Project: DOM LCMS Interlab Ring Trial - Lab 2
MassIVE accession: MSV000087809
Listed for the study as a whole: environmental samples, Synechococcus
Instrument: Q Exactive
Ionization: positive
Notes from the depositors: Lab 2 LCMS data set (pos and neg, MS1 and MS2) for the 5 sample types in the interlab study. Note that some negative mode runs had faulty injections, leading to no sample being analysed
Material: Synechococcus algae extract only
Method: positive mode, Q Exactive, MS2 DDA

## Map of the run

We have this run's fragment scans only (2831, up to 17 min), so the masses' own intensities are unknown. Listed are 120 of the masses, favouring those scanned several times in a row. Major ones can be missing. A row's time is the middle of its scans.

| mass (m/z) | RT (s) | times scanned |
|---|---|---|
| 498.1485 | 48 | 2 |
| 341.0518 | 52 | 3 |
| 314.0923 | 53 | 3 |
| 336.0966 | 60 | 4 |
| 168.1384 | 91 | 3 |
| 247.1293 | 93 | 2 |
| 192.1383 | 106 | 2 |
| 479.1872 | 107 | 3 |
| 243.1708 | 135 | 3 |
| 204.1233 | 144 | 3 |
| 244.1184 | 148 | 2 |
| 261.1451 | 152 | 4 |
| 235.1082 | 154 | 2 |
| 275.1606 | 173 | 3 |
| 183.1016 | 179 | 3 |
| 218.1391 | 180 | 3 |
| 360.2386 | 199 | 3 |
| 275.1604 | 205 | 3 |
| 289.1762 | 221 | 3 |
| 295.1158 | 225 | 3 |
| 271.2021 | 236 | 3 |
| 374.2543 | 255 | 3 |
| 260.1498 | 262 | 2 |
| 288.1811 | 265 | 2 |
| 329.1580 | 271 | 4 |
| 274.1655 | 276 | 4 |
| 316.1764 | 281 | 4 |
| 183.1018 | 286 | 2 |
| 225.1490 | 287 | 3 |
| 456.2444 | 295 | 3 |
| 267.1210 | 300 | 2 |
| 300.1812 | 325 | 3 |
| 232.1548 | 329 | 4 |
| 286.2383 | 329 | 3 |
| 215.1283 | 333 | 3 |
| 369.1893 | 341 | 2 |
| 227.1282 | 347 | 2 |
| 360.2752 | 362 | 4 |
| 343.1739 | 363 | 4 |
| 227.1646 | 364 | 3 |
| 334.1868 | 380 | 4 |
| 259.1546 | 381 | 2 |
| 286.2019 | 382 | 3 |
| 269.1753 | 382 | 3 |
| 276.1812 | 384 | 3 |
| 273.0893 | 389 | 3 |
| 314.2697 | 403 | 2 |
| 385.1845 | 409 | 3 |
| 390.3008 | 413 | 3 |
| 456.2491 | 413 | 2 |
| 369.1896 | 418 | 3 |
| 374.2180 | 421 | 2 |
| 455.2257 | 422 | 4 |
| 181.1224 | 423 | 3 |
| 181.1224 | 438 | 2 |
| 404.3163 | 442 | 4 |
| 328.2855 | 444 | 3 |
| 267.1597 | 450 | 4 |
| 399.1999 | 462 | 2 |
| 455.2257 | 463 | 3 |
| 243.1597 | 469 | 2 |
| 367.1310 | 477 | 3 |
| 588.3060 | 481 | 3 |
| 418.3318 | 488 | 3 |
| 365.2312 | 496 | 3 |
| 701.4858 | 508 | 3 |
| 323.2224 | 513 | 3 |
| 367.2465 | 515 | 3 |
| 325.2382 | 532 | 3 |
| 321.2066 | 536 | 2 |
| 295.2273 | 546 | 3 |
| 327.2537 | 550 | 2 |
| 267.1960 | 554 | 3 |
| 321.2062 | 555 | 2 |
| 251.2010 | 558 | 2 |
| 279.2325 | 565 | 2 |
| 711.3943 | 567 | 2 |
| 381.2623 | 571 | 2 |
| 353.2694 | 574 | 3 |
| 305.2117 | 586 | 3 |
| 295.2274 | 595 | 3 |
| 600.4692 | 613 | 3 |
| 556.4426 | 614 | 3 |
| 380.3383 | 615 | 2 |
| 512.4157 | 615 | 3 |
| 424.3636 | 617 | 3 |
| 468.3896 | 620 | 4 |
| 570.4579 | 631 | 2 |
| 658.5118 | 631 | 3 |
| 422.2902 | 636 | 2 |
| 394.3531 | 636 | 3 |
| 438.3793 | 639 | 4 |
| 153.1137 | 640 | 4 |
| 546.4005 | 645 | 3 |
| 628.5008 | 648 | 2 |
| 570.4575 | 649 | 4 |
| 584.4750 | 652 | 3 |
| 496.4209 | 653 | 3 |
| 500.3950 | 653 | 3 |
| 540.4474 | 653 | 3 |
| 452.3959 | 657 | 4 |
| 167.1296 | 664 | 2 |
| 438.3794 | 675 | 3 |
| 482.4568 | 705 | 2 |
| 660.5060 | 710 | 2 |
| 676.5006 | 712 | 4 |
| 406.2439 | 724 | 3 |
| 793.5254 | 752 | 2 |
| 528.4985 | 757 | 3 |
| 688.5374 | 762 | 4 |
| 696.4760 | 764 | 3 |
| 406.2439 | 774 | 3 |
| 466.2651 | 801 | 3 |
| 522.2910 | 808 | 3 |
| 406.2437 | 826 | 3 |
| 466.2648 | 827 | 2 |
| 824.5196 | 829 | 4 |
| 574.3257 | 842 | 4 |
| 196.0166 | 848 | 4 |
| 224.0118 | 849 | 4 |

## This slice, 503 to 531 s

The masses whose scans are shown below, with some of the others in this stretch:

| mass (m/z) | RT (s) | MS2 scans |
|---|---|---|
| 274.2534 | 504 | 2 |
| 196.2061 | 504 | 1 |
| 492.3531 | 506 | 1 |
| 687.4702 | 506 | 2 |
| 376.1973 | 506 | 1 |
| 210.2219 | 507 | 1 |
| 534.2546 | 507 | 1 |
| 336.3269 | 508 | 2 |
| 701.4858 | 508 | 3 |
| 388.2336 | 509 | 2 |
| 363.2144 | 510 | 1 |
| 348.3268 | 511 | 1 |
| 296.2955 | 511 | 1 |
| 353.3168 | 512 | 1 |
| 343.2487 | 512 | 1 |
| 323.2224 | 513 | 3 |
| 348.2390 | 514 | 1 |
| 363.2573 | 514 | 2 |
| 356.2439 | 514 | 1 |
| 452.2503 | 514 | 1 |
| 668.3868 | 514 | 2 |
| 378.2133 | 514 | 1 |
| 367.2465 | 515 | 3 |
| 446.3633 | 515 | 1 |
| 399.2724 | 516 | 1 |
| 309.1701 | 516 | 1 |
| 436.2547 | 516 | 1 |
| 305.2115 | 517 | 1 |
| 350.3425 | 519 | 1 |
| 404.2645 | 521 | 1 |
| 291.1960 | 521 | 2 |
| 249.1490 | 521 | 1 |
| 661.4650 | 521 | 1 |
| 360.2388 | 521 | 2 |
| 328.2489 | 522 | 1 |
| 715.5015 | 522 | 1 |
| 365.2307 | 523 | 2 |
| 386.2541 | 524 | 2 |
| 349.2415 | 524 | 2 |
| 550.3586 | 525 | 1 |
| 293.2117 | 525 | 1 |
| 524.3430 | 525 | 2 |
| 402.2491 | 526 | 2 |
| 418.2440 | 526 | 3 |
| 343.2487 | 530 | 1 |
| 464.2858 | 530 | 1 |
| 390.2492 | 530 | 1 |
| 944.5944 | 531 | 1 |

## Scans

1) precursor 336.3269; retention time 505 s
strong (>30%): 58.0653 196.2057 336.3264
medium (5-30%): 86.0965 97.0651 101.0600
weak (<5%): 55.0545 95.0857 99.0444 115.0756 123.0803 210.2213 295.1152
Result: Best ion formula, uncertain: C22H42NO+. This scan alone may not settle the call. Estimated probability 0.79.
Peaks:
  m/z 55.0545 C4H7+
  m/z 58.0653 C3H8N+
  m/z 86.0965 C5H12N+
  m/z 95.0857 C7H11+
  m/z 97.0651 C6H9O+
  m/z 196.2057 C13H26N+
  m/z 210.2213 C14H28N+
  m/z 336.3264 C22H42NO+ precursor

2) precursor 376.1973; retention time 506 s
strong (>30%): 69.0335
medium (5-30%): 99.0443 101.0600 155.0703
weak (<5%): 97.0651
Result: Best formula C17H26O8 as [M+NH4]+; not identified further.
Peaks:
  m/z 69.0335 C4H5O+
  m/z 97.0651 C6H9O+
  m/z 99.0443 C5H7O2+
  m/z 101.0600 C5H9O2+
  m/z 155.0703 C8H11O3+

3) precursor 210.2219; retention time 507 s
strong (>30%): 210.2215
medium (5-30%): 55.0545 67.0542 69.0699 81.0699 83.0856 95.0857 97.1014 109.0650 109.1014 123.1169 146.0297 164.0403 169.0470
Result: C14H28N+; most likely C14H27N as [M+H]+. No structure assigned. Estimated probability 0.81.
Peaks:
  m/z 55.0545 C4H7+
  m/z 67.0542 C5H7+
  m/z 69.0699 C5H9+
  m/z 81.0699 C6H9+
  m/z 83.0856 C6H11+
  m/z 95.0857 C7H11+
  m/z 97.1014 C7H13+
  m/z 109.1014 C8H13+
  m/z 123.1169 C9H15+
  m/z 210.2215 C14H28N+ precursor

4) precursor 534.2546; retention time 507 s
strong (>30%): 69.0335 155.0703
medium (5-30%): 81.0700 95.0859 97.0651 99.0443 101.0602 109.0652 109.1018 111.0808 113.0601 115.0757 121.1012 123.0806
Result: Ranked ion formulas (unconfirmed): C24H40NO12+ 0.83. The first would be C24H36O12 as [M+NH4]+. If C24H40NO12+: peaks explained: 155.0703 C8H11O3+, 115.0757 C6H11O2+, 113.0601 C6H9O2+, 111.0808 C7H11O+, 109.1018 C8H13+, 109.0652 C7H9O+, 101.0602 C5H9O2+, 99.0443 C5H7O2+, 97.0651 C6H9O+, 95.0859 C7H11+, 81.0700 C6H9+, 69.0335 C4H5O+.

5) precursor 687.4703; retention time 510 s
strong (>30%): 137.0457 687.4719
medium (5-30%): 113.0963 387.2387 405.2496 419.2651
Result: Small ions: 137.0457 C5H5N4O+, 113.0963 C7H13O+. Ranked ion formulas (unconfirmed): C38H63N4O7+ 0.25.

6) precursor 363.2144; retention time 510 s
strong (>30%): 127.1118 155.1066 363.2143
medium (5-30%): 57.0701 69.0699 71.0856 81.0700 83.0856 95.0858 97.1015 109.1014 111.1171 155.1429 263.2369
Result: Best ion formula, uncertain: C19H32NaO5+. This ion alone may not settle the call. Estimated probability 0.84.
Peaks:
  m/z 57.0701 C4H9+
  m/z 69.0699 C5H9+
  m/z 71.0856 C5H11+
  m/z 81.0700 C6H9+
  m/z 83.0856 C6H11+
  m/z 95.0858 C7H11+
  m/z 97.1015 C7H13+
  m/z 109.1014 C8H13+
  m/z 111.1171 C8H15+
  m/z 127.1118 C8H15O+
  m/z 155.1066 C9H15O2+
  m/z 155.1429 C10H19O+
  m/z 363.2143 C19H32NaO5+ precursor

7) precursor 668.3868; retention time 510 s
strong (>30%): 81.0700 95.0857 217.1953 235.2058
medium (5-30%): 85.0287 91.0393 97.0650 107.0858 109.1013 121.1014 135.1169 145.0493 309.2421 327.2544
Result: Best ion formula, uncertain: C31H58NO14+.
Peaks:
  m/z 81.0700 C6H9+
  m/z 85.0287 C4H5O2+
  m/z 91.0393 C3H7O3+
  m/z 95.0857 C7H11+
  m/z 97.0650 C6H9O+
  m/z 107.0858 C8H11+
  m/z 109.1013 C8H13+
  m/z 135.1169 C10H15+
  m/z 145.0493 C6H9O4+
  m/z 217.1953 C16H25+
  m/z 235.2058 C16H27O+
  m/z 309.2421 C19H33O3+
  m/z 327.2544 C19H35O4+

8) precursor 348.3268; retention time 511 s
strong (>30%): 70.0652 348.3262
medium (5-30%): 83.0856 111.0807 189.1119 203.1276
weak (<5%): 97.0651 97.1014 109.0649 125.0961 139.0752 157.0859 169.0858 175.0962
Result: Best ion formula, uncertain: C23H42NO+. Estimated probability 0.77.
Peaks:
  m/z 70.0652 C4H8N+
  m/z 83.0856 C6H11+
  m/z 97.0651 C6H9O+
  m/z 97.1014 C7H13+
  m/z 109.0649 C7H9O+
  m/z 111.0807 C7H11O+
  m/z 348.3262 C23H42NO+ precursor

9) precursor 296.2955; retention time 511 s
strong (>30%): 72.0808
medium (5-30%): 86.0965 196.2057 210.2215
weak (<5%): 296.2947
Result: C19H38NO+; most likely C19H37NO as [M+H]+. No structure assigned. Estimated probability 0.70.
Peaks:
  m/z 72.0808 C4H10N+
  m/z 86.0965 C5H12N+
  m/z 196.2057 C13H26N+
  m/z 210.2215 C14H28N+
  m/z 296.2947 C19H38NO+ precursor

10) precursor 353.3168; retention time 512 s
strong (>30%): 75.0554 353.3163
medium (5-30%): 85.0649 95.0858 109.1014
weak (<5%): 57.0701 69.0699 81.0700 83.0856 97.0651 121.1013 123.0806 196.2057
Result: Composition C21H41N2O2+; not identified further. Estimated probability 0.90.
Peaks:
  m/z 57.0701 C4H9+
  m/z 69.0699 C5H9+
  m/z 75.0554 C2H7N2O+
  m/z 81.0700 C6H9+
  m/z 83.0856 C6H11+
  m/z 85.0649 C5H9O+
  m/z 95.0858 C7H11+
  m/z 97.0651 C6H9O+
  m/z 109.1014 C8H13+
  m/z 196.2057 C13H26N+
  m/z 353.3163 C21H41N2O2+ precursor

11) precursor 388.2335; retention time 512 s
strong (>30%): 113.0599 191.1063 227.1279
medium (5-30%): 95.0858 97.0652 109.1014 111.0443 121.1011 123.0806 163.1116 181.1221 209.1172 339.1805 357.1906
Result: C19H34NO7+; most likely C19H30O7 as [M+NH4]+. No structure assigned. Estimated probability 0.98.
Peaks:
  m/z 95.0858 C7H11+
  m/z 97.0652 C6H9O+
  m/z 109.1014 C8H13+
  m/z 111.0443 C6H7O2+
  m/z 113.0599 C6H9O2+
  m/z 163.1116 C11H15O+
  m/z 181.1221 C11H17O2+
  m/z 191.1063 C12H15O2+
  m/z 209.1172 C12H17O3+
  m/z 227.1279 C12H19O4+
  m/z 339.1805 C18H27O6+
  m/z 357.1906 C18H29O7+

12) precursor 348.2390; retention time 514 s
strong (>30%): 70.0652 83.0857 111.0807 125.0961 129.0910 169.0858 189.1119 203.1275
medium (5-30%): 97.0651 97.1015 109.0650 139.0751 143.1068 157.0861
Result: Composition C17H34NO6+; not identified further. Estimated probability 1.00.
Peaks:
  m/z 83.0857 C6H11+
  m/z 97.0651 C6H9O+
  m/z 97.1015 C7H13+
  m/z 109.0650 C7H9O+
  m/z 111.0807 C7H11O+
  m/z 129.0910 C7H13O2+
  m/z 139.0751 C8H11O2+
  m/z 143.1068 C8H15O2+
  m/z 157.0861 C8H13O3+
  m/z 169.0858 C9H13O3+
  m/z 189.1119 C9H17O4+
  m/z 203.1275 C10H19O4+

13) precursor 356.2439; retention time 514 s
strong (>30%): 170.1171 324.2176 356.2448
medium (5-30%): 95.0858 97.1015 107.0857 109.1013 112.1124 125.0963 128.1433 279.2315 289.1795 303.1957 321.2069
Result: Composition C19H34NO5+; not identified further. Estimated probability 0.96.
Peaks:
  m/z 95.0858 C7H11+
  m/z 97.1015 C7H13+
  m/z 107.0857 C8H11+
  m/z 109.1013 C8H13+
  m/z 170.1171 C9H16NO2+
  m/z 279.2315 C18H31O2+
  m/z 289.1795 C18H25O3+
  m/z 303.1957 C19H27O3+
  m/z 321.2069 C19H29O4+
  m/z 324.2176 C18H30NO4+
  m/z 356.2448 C19H34NO5+ precursor

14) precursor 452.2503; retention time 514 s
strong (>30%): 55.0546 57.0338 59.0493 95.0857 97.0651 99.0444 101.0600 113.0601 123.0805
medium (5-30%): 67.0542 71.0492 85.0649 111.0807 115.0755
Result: Ranked ion formulas (unconfirmed): C20H38NO10+ 0.85. The first would be C20H34O10 as [M+NH4]+. If C20H38NO10+: assigned product ions: 115.0755 C6H11O2+, 113.0601 C6H9O2+, 111.0807 C7H11O+, 101.0600 C5H9O2+, 99.0444 C5H7O2+, 97.0651 C6H9O+, 95.0857 C7H11+, 85.0649 C5H9O+, 71.0492 C4H7O+, 67.0542 C5H7+, 59.0493 C3H7O+, 57.0338 C3H5O+, 55.0546 C4H7+. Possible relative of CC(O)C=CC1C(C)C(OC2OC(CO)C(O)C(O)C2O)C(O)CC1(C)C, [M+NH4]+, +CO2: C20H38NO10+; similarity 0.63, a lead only.

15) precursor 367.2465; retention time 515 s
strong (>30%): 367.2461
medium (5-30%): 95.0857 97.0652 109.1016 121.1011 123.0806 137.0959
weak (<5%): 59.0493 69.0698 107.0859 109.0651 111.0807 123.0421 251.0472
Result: Small ions: 111.0807 C7H11O+, 109.1016 C8H13+, 109.0651 C7H9O+, 107.0859 C8H11+, 97.0652 C6H9O+, 95.0857 C7H11+, 69.0698 C5H9+, 59.0493 C3H7O+. Ranked ion formulas (unconfirmed): C19H36NaO5+ 0.28.

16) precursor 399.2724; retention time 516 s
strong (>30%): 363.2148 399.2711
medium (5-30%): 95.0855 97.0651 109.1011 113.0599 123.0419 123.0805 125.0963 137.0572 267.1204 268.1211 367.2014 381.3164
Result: Small ions: 113.0599 C6H9O2+, 109.1011 C8H13+, 97.0651 C6H9O+, 95.0855 C7H11+.

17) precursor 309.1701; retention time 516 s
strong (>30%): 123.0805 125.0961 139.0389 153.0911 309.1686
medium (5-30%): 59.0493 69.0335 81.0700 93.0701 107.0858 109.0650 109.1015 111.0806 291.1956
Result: Composition C17H25O5+; not identified further. Estimated probability 0.97.
Peaks:
  m/z 59.0493 C3H7O+
  m/z 69.0335 C4H5O+
  m/z 81.0700 C6H9+
  m/z 93.0701 C7H9+
  m/z 107.0858 C8H11+
  m/z 109.0650 C7H9O+
  m/z 109.1015 C8H13+
  m/z 111.0806 C7H11O+
  m/z 139.0389 C7H7O3+
  m/z 153.0911 C9H13O2+
  m/z 309.1686 C17H25O5+ precursor

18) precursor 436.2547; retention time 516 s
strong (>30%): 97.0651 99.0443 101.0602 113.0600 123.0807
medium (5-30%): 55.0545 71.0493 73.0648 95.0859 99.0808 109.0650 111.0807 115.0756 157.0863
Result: C20H38NO9+; most likely C20H34O9 as [M+NH4]+. No structure assigned. Estimated probability 0.85.
Peaks:
  m/z 55.0545 C4H7+
  m/z 71.0493 C4H7O+
  m/z 73.0648 C4H9O+
  m/z 95.0859 C7H11+
  m/z 97.0651 C6H9O+
  m/z 99.0443 C5H7O2+
  m/z 99.0808 C6H11O+
  m/z 101.0602 C5H9O2+
  m/z 109.0650 C7H9O+
  m/z 111.0807 C7H11O+
  m/z 113.0600 C6H9O2+
  m/z 115.0756 C6H11O2+
  m/z 157.0863 C8H13O3+

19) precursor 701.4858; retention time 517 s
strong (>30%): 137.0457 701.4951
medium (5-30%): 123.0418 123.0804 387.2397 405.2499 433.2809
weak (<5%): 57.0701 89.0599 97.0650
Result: Small ions: 137.0457 C5H5N4O+.

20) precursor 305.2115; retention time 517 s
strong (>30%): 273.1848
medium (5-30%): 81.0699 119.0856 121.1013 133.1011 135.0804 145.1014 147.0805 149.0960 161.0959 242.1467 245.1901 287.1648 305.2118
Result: Composition C19H29O3+; not identified further. Estimated probability 1.00.
Peaks:
  m/z 81.0699 C6H9+
  m/z 119.0856 C9H11+
  m/z 133.1011 C10H13+
  m/z 135.0804 C9H11O+
  m/z 145.1014 C11H13+
  m/z 147.0805 C10H11O+
  m/z 149.0960 C10H13O+
  m/z 161.0959 C11H13O+
  m/z 245.1901 C17H25O+
  m/z 273.1848 C18H25O2+
  m/z 305.2118 C19H29O3+ precursor

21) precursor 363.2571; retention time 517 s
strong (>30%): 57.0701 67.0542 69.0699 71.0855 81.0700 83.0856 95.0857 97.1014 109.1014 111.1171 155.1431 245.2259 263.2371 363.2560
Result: Ranked ion formulas (unconfirmed): C19H39O4S+ 0.71. The first would be C19H38O4S as [M+H]+. If C19H39O4S+: fragment formulas: 263.2371 C18H31O+, 245.2259 C18H29+, 155.1431 C10H19O+, 111.1171 C8H15+, 109.1014 C8H13+, 97.1014 C7H13+, 95.0857 C7H11+, 83.0856 C6H11+, 81.0700 C6H9+, 71.0855 C5H11+, 69.0699 C5H9+, 67.0542 C5H7+, 57.0701 C4H9+.

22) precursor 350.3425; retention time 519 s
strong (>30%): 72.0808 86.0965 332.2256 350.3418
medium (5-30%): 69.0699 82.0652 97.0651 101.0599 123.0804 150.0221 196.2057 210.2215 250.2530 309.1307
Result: Best ion formula, uncertain: C23H44NO+. Estimated probability 0.79.
Peaks:
  m/z 69.0699 C5H9+
  m/z 72.0808 C4H10N+
  m/z 82.0652 C5H8N+
  m/z 86.0965 C5H12N+
  m/z 97.0651 C6H9O+
  m/z 196.2057 C13H26N+
  m/z 210.2215 C14H28N+
  m/z 250.2530 C17H32N+
  m/z 350.3418 C23H44NO+ precursor

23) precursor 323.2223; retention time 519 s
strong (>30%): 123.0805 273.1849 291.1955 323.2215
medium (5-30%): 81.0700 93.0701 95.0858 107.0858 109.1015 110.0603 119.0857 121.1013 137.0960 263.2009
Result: Composition C19H31O4+; not identified further. Estimated probability 1.00.
Peaks:
  m/z 81.0700 C6H9+
  m/z 93.0701 C7H9+
  m/z 95.0858 C7H11+
  m/z 107.0858 C8H11+
  m/z 109.1015 C8H13+
  m/z 119.0857 C9H11+
  m/z 263.2009 C17H27O2+
  m/z 273.1849 C18H25O2+
  m/z 291.1955 C18H27O3+
  m/z 323.2215 C19H31O4+ precursor

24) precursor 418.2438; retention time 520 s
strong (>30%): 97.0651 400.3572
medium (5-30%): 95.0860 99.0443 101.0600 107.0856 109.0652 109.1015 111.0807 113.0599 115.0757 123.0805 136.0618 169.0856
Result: Best ion formula, uncertain: C20H36NO8+. Estimated probability 0.80.
Peaks:
  m/z 95.0860 C7H11+
  m/z 97.0651 C6H9O+
  m/z 99.0443 C5H7O2+
  m/z 101.0600 C5H9O2+
  m/z 107.0856 C8H11+
  m/z 109.0652 C7H9O+
  m/z 109.1015 C8H13+
  m/z 111.0807 C7H11O+
  m/z 113.0599 C6H9O2+
  m/z 115.0757 C6H11O2+
  m/z 169.0856 C9H13O3+

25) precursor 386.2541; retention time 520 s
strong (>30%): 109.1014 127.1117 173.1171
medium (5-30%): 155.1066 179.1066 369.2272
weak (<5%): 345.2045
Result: C20H36NO6+; most likely C20H32O6 as [M+NH4]+. No structure assigned. Estimated probability 0.98.
Peaks:
  m/z 109.1014 C8H13+
  m/z 127.1117 C8H15O+
  m/z 155.1066 C9H15O2+
  m/z 173.1171 C9H17O3+
  m/z 179.1066 C11H15O2+
  m/z 369.2272 C20H33O6+

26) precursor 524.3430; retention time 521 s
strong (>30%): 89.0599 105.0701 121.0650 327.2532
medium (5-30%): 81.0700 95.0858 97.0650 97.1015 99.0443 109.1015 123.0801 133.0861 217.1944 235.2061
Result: Ranked ion formulas (unconfirmed): C25H50NO10+ 0.72. The first would be C25H46O10 as [M+NH4]+. If C25H50NO10+: fragments: 327.2532 C19H35O4+, 235.2061 C16H27O+, 217.1944 C16H25+, 133.0861 C6H13O3+, 121.0650 C8H9O+, 109.1015 C8H13+, 105.0701 C8H9+, 99.0443 C5H7O2+, 97.1015 C7H13+, 97.0650 C6H9O+, 95.0858 C7H11+, 89.0599 C4H9O2+, 81.0700 C6H9+.

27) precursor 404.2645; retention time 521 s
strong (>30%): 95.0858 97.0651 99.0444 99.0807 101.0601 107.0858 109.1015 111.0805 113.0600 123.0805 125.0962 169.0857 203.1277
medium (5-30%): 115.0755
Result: C20H38NO7+; most likely C20H34O7 as [M+NH4]+. No structure assigned. Estimated probability 0.86.
Peaks:
  m/z 95.0858 C7H11+
  m/z 97.0651 C6H9O+
  m/z 99.0444 C5H7O2+
  m/z 99.0807 C6H11O+
  m/z 101.0601 C5H9O2+
  m/z 107.0858 C8H11+
  m/z 109.1015 C8H13+
  m/z 111.0805 C7H11O+
  m/z 113.0600 C6H9O2+
  m/z 115.0755 C6H11O2+
  m/z 169.0857 C9H13O3+
  m/z 203.1277 C10H19O4+

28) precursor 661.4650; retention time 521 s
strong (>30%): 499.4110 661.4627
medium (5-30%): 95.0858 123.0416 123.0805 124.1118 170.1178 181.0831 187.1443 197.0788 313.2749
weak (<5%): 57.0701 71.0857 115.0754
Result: Losses from the precursor: C6H10O5 to 499.4110. Small ions: 170.1178 C9H16NO2+, 124.1118 C8H14N+, 115.0754 C6H11O2+, 95.0858 C7H11+, 71.0857 C5H11+, 57.0701 C4H9+.

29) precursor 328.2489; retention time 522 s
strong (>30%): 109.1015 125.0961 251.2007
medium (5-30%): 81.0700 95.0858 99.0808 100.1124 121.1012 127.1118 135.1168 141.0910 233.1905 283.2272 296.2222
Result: Composition C18H34NO4+; not identified further. Estimated probability 0.99.
Peaks:
  m/z 81.0700 C6H9+
  m/z 95.0858 C7H11+
  m/z 99.0808 C6H11O+
  m/z 109.1015 C8H13+
  m/z 127.1118 C8H15O+
  m/z 135.1168 C10H15+
  m/z 141.0910 C8H13O2+
  m/z 233.1905 C16H25O+
  m/z 251.2007 C16H27O2+
  m/z 283.2272 C17H31O3+
  m/z 296.2222 C17H30NO3+

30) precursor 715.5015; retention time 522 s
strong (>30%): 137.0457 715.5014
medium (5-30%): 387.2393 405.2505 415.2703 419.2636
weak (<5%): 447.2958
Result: Small ions: 137.0457 C5H5N4O+. Ranked ion formulas (unconfirmed): C40H67N4O7+ 0.30.

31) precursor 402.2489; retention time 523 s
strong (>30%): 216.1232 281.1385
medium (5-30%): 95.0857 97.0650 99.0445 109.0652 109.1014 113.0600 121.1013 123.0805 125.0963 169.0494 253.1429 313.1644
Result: Best ion formula, uncertain: C20H36NO7+. This scan alone may not settle the call. Estimated probability 0.89.
Peaks:
  m/z 95.0857 C7H11+
  m/z 97.0650 C6H9O+
  m/z 99.0445 C5H7O2+
  m/z 109.0652 C7H9O+
  m/z 109.1014 C8H13+
  m/z 113.0600 C6H9O2+
  m/z 169.0494 C8H9O4+
  m/z 216.1232 C10H18NO4+
  m/z 253.1429 C14H21O4+
  m/z 313.1644 C16H25O6+

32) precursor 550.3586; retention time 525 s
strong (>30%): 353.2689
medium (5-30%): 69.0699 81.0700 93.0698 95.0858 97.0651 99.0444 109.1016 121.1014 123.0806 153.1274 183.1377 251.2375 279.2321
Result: Ranked ion formulas (unconfirmed): C27H52NO10+ 0.70. The first would be C27H48O10 as [M+NH4]+. If C27H52NO10+: assigned product ions: 353.2689 C21H37O4+, 279.2321 C18H31O2+, 251.2375 C17H31O+, 183.1377 C11H19O2+, 153.1274 C10H17O+, 109.1016 C8H13+, 99.0444 C5H7O2+, 97.0651 C6H9O+, 95.0858 C7H11+, 93.0698 C7H9+, 81.0700 C6H9+, 69.0699 C5H9+.

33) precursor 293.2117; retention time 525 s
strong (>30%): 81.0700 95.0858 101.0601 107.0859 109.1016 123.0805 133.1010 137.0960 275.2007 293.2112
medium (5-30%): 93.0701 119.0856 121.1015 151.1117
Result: Composition C18H29O3+; not identified further. Estimated probability 1.00.
Peaks:
  m/z 81.0700 C6H9+
  m/z 93.0701 C7H9+
  m/z 95.0858 C7H11+
  m/z 101.0601 C5H9O2+
  m/z 107.0859 C8H11+
  m/z 109.1016 C8H13+
  m/z 119.0856 C9H11+
  m/z 133.1010 C10H13+
  m/z 151.1117 C10H15O+
  m/z 275.2007 C18H27O2+
  m/z 293.2112 C18H29O3+ precursor

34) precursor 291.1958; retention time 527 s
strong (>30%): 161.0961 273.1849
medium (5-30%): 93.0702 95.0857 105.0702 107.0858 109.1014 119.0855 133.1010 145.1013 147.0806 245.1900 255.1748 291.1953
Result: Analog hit: FA 18:2;O3 | [M+H-2H2O]+ | delta -2.0157 | -H2. Ion formula C18H27O3+. The scaffold is a hypothesis.
Peaks:
  m/z 93.0702 C7H9+
  m/z 95.0857 C7H11+
  m/z 105.0702 C8H9+
  m/z 107.0858 C8H11+
  m/z 109.1014 C8H13+
  m/z 119.0855 C9H11+
  m/z 133.1010 C10H13+
  m/z 145.1013 C11H13+
  m/z 147.0806 C10H11O+
  m/z 161.0961 C11H13O+
  m/z 245.1900 C17H25O+
  m/z 255.1748 C18H23O+
  m/z 273.1849 C18H25O2+
  m/z 291.1953 C18H27O3+ precursor

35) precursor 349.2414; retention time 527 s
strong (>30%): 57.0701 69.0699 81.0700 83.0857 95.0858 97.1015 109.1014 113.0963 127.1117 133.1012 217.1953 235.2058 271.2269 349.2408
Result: Level 4: C18H37O4S+.
Peaks:
  m/z 57.0701 C4H9+
  m/z 69.0699 C5H9+
  m/z 81.0700 C6H9+
  m/z 83.0857 C6H11+
  m/z 95.0858 C7H11+
  m/z 97.1015 C7H13+
  m/z 109.1014 C8H13+
  m/z 113.0963 C7H13O+
  m/z 127.1117 C8H15O+
  m/z 133.1012 C10H13+
  m/z 217.1953 C16H25+
  m/z 235.2058 C16H27O+
  m/z 271.2269 C16H31O3+
  m/z 349.2408 C18H37O4S+ precursor

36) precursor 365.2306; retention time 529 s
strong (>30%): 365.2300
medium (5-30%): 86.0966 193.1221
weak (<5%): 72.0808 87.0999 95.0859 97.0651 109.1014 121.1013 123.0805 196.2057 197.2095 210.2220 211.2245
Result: Small ions: 109.1014 C8H13+, 97.0651 C6H9O+, 95.0859 C7H11+, 86.0966 C5H12N+, 72.0808 C4H10N+.

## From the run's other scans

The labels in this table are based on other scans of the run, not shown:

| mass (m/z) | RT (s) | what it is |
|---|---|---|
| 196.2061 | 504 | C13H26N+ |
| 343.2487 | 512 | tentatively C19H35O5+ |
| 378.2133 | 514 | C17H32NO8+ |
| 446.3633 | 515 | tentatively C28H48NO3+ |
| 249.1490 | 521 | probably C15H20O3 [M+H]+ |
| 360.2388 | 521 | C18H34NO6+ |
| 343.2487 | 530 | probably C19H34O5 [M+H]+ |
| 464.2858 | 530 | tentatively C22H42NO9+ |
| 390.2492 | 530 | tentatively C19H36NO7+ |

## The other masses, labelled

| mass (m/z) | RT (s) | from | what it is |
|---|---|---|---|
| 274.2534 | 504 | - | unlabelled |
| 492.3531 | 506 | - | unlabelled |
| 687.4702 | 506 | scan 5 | unlabelled |
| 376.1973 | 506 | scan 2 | probably C17H26O8 [M+NH4]+ |
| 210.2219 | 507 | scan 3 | probably C14H27N [M+H]+ |
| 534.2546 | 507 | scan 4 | unlabelled |
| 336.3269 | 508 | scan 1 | tentatively C22H42NO+ |
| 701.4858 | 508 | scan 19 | unlabelled |
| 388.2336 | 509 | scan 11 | probably C19H30O7 [M+NH4]+ |
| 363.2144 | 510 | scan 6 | tentatively C19H32NaO5+ |
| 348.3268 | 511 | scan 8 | tentatively C23H42NO+ |
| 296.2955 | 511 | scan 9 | probably C19H37NO [M+H]+ |
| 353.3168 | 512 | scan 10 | C21H41N2O2+ |
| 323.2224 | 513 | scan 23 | C19H31O4+ |
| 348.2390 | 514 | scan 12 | C17H34NO6+ |
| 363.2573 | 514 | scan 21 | unlabelled |
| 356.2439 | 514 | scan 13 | C19H34NO5+ |
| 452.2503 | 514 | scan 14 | unlabelled |
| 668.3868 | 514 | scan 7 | tentatively C31H58NO14+ |
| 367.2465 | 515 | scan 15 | unlabelled |
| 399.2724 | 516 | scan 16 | unlabelled |
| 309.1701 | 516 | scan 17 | C17H25O5+ |
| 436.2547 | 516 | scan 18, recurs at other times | probably C20H34O9 [M+NH4]+ (perhaps background, or a peak's tail) |
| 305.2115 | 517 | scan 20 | C19H29O3+ |
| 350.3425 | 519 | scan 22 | tentatively C23H44NO+ |
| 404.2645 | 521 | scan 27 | probably C20H34O7 [M+NH4]+ |
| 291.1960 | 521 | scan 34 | C18H27O3+ |
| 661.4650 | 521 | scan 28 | unlabelled |
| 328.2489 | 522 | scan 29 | C18H34NO4+ |
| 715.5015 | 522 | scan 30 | unlabelled |
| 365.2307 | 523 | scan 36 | unlabelled |
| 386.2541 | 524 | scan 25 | probably C20H32O6 [M+NH4]+ |
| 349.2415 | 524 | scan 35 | C18H37O4S+ |
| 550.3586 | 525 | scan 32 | unlabelled |
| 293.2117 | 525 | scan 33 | C18H29O3+ |
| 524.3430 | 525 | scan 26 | unlabelled |
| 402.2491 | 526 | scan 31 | tentatively C20H36NO7+ |
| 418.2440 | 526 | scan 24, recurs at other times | tentatively C20H36NO8+ (perhaps background, or a peak's tail) |
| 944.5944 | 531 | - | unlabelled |